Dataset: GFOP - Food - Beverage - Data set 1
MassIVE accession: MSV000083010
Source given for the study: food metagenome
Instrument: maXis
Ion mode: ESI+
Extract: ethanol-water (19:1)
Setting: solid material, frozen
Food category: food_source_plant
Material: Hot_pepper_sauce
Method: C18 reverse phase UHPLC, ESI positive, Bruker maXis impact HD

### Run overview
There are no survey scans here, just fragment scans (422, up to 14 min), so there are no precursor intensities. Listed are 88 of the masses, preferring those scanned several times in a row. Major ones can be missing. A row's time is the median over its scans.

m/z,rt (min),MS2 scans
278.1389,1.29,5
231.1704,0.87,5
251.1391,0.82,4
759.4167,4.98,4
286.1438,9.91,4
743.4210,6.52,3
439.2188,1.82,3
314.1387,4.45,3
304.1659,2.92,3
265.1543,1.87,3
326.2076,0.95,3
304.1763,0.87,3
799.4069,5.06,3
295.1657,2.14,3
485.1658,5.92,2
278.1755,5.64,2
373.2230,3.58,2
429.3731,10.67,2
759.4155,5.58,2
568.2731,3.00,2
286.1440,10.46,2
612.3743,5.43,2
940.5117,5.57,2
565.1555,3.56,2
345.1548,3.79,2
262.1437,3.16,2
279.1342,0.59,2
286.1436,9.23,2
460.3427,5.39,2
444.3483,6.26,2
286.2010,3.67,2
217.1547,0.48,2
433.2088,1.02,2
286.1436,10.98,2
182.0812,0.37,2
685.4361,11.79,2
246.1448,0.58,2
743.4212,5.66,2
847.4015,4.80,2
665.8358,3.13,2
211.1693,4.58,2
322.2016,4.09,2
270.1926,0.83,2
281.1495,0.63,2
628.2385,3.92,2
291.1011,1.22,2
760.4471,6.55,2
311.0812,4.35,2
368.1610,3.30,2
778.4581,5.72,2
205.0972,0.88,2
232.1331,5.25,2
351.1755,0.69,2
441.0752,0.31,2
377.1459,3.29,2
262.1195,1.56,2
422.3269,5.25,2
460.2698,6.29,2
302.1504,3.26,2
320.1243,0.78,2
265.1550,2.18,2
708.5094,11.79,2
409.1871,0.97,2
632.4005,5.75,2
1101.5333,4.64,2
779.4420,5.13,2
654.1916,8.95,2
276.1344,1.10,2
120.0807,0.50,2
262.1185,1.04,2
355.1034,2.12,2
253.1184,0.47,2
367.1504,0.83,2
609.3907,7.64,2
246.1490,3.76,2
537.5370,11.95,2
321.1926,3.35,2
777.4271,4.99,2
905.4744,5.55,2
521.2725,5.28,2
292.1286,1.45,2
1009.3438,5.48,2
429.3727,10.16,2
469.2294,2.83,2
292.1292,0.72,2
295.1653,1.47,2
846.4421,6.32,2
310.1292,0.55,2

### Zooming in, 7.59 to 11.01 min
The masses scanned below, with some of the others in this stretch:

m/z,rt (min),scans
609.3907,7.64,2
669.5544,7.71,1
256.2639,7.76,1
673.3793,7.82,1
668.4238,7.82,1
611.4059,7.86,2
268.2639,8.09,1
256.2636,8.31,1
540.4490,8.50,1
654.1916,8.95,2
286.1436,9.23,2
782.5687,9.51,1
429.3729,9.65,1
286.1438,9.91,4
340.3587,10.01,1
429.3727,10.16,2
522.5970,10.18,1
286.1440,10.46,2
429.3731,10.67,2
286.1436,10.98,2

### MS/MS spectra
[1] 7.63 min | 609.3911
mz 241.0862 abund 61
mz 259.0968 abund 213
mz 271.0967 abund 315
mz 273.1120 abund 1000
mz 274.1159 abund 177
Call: Tentatively COc1cc(CNC(=O)CCCCC=CC(C)C)cc(-c2cc(CNC(=O)CCCCC=CC(C)C)cc(OC)c2O)c1O (C36H52N2O6, [M+H]+).
Chance of each structure for C36H52N2O6 [M+H]+:
  COc1cc(CNC(=O)CCCCC=CC(C)C)cc(-c2cc(CNC(=O)CCCCC=CC(C)C)cc(OC)c2O)c1O, p=54%
  COc1c(O)ccc(CNC(=O)CCCCC=CC(C)C)c1-c1c(CNC(=O)CCCCC=CC(C)C)ccc(O)c1OC, p=6%
  COc1cc(CNC(=O)CCCCC=CC(C)C)cc(-c2c(CNC(=O)CCCCC=CC(C)C)ccc(O)c2OC)c1O, p=6%
  COc1cc(CNC(=O)CCCCC=CC(C)C)ccc1Oc1cc(CNC(=O)CCCCC=CC(C)C)cc(OC)c1O, p=5%
  none of these, p=29%
Peak formulas, by exact mass:
  m/z 273.1120 C16H17O4+
  m/z 271.0967 C16H15O4+
  m/z 259.0968 C15H15O4+
  m/z 241.0862 C15H13O3+

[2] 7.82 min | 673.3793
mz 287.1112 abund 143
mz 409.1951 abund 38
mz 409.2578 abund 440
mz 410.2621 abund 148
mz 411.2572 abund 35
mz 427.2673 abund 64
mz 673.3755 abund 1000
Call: Ion C32H58NaO13+, likely [M+Na]+ of C32H58O13; structure open.
Peak formulas, by exact mass:
  m/z 673.3755 C32H58NaO13+ precursor
  m/z 411.2572 C19H39O9+

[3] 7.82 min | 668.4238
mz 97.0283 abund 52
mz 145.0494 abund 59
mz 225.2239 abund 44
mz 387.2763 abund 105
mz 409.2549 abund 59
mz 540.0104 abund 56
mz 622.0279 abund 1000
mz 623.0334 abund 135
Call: Elutes with scan 2, and the two masses fit one molecule, C32H58O13, as [M+Na]+ there and [M+NH4]+ here. That would make the ion C32H62NO13+.

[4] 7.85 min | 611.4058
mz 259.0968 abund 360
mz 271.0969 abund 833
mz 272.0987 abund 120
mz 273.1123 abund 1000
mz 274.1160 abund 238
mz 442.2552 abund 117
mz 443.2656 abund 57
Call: [M+H]+ of C36H54N2O6, probably 6'',7''-dihydro-5',5'''-dicapsaicin, COc1cc(CNC(=O)CCCCC=CC(C)C)cc(-c2cc(CNC(=O)CCCCCCC(C)C)cc(OC)c2O)c1O.
Chance of each structure for C36H54N2O6 [M+H]+:
  6'',7''-dihydro-5',5'''-dicapsaicin, COc1cc(CNC(=O)CCCCC=CC(C)C)cc(-c2cc(CNC(=O)CCCCCCC(C)C)cc(OC)c2O)c1O, p=72%
  none of these, p=28%
Peak formulas, by exact mass:
  m/z 273.1123 C16H17O4+
  m/z 271.0969 C16H15O4+
  m/z 259.0968 C15H15O4+

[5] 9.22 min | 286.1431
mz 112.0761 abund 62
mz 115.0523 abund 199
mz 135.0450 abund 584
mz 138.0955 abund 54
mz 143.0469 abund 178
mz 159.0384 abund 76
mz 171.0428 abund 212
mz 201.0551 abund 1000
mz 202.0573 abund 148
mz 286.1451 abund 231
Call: [M+H]+, C17H19NO3, O=C(C=CC=Cc1ccc2c(c1)OCO2)N1CCCCC1, Piperine [level 2].
Peak formulas, by exact mass:
  m/z 286.1451 C17H20NO3+ precursor
  m/z 201.0551 C12H9O3+ from *C(=O)C=CC=Cc1ccc2c(c1)OCO2
  m/z 135.0450 C8H7O2+
  m/z 112.0761 C6H10NO+ from *C(=O)N1CCCCC1

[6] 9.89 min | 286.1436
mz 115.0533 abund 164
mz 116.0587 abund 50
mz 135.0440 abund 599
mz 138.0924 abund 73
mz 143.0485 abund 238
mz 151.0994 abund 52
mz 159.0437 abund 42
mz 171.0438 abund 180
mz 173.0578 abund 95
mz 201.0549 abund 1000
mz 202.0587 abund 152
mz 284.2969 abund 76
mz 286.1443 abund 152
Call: C17H19NO3, seen as [M+H]+. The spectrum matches Piperine, O=C(C=CC=Cc1ccc2c(c1)OCO2)N1CCCCC1 (MSI level 2).
Peak formulas, by exact mass:
  m/z 286.1443 C17H20NO3+ precursor
  m/z 201.0549 C12H9O3+ from *C(=O)C=CC=Cc1ccc2c(c1)OCO2
  m/z 171.0438 C11H7O2+
  m/z 159.0437 C10H7O2+
  m/z 143.0485 C10H7O+
  m/z 135.0440 C8H7O2+
  m/z 115.0533 C9H7+

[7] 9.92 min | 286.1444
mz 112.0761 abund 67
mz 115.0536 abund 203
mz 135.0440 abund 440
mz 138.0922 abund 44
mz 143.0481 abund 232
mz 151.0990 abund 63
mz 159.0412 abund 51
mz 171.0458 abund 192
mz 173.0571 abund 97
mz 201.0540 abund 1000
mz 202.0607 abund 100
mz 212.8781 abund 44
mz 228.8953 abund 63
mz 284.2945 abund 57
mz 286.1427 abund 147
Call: [M+H]+ of Piperine (C17H19NO3); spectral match. O=C(C=CC=Cc1ccc2c(c1)OCO2)N1CCCCC1.
Peak formulas, by exact mass:
  m/z 286.1427 C17H20NO3+ precursor
  m/z 201.0540 C12H9O3+ from *C(=O)C=CC=Cc1ccc2c(c1)OCO2
  m/z 143.0481 C10H7O+
  m/z 135.0440 C8H7O2+
  m/z 115.0536 C9H7+
  m/z 112.0761 C6H10NO+ from *C(=O)N1CCCCC1

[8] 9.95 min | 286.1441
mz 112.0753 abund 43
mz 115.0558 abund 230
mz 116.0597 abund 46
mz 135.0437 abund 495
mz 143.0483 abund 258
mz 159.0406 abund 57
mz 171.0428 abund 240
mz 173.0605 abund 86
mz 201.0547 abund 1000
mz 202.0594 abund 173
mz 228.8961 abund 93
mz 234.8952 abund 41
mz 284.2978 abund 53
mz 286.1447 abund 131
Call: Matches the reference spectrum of Piperine. Formula C17H19NO3, ion [M+H]+, structure O=C(C=CC=Cc1ccc2c(c1)OCO2)N1CCCCC1.
Peak formulas, by exact mass:
  m/z 286.1447 C17H20NO3+ precursor
  m/z 201.0547 C12H9O3+ from *C(=O)C=CC=Cc1ccc2c(c1)OCO2
  m/z 173.0605 C11H9O2+ from *C=CC=Cc1ccc2c(c1)OCO2
  m/z 143.0483 C10H7O+
  m/z 135.0437 C8H7O2+
  m/z 112.0753 C6H10NO+ from *C(=O)N1CCCCC1

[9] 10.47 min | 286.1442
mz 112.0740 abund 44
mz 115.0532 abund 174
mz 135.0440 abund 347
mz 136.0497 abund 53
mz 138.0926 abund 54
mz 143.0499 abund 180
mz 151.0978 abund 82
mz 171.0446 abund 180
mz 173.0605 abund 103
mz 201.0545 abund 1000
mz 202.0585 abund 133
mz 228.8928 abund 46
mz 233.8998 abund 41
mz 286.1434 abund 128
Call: Piperine, C17H19NO3, [M+H]+, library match (level 2). SMILES O=C(C=CC=Cc1ccc2c(c1)OCO2)N1CCCCC1.
Peak formulas, by exact mass:
  m/z 286.1434 C17H20NO3+ precursor
  m/z 201.0545 C12H9O3+ from *C(=O)C=CC=Cc1ccc2c(c1)OCO2
  m/z 173.0605 C11H9O2+ from *C=CC=Cc1ccc2c(c1)OCO2
  m/z 171.0446 C11H7O2+
  m/z 143.0499 C10H7O+
  m/z 135.0440 C8H7O2+
  m/z 115.0532 C9H7+

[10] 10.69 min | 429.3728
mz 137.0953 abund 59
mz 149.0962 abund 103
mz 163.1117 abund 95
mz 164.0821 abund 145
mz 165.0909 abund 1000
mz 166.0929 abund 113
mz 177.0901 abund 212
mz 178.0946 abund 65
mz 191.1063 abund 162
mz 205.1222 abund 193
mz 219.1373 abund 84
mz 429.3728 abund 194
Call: Composition C29H49O2+; not identified further.
Chance of each structure for C29H48O2 [M+H]+:
  Cc1c(C)c2c(c(C)c1O)CCC(C)(C=CCC(C)CCCC(C)CCCC(C)C)O2, p=26%
  none of these, p=74%
Peak formulas, by exact mass:
  m/z 429.3728 C29H49O2+ precursor
  m/z 219.1373 C14H19O2+
  m/z 205.1222 C13H17O2+
  m/z 191.1063 C12H15O2+
  m/z 177.0901 C11H13O2+
  m/z 165.0909 C10H13O2+
  m/z 163.1117 C11H15O+
  m/z 149.0962 C10H13O+
  m/z 137.0953 C9H13O+

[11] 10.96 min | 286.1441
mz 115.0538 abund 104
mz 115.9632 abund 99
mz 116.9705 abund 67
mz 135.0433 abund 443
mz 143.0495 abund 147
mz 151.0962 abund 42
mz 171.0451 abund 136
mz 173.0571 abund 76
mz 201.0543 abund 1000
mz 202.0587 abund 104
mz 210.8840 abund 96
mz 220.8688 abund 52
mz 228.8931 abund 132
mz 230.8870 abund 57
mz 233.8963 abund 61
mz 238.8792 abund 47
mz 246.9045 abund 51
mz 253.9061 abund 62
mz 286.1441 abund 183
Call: Composition C17H20NO3+; not identified further.
Peak formulas, by exact mass:
  m/z 286.1441 C17H20NO3+ precursor
  m/z 201.0543 C12H9O3+ (loss of C5H11N)
  m/z 143.0495 C10H7O+
  m/z 135.0433 C8H7O2+
  m/z 115.0538 C9H7+

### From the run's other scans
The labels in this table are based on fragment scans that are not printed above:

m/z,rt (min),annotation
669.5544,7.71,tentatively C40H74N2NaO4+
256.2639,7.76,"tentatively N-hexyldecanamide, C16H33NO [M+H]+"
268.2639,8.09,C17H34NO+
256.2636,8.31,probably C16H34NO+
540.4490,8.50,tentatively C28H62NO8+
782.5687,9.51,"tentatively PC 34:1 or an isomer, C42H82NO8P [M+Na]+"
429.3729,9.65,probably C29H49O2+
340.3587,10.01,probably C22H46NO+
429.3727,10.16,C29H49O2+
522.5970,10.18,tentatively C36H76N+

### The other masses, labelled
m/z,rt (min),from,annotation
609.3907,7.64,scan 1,"tentatively COc1cc(CNC(=O)CCCCC=CC(C)C)cc(-c2cc(CNC(=O)CCCCC=CC(C)C)cc(OC)c2O)c1O, C36H52N2O6 [M+H]+"
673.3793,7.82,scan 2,probably C32H58O13 [M+Na]+
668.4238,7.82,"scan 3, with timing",probably [M+NH4]+ of the molecule that gives 673.3793 (C32H58O13)
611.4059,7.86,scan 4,"likely 6'',7''-dihydro-5',5'''-dicapsaicin, C36H54N2O6 [M+H]+"
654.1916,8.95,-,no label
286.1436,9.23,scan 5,"putatively Piperine, C17H19NO3 [M+H]+"
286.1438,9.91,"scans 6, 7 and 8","putatively Piperine, C17H19NO3 [M+H]+"
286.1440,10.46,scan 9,"putatively Piperine, C17H19NO3 [M+H]+"
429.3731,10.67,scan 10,C29H49O2+
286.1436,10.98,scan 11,C17H20NO3+

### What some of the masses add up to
- At 7.82 min, 2 masses probably come from one molecule, C32H58O13: 673.3793 [M+Na]+ and 668.4238 [M+NH4]+.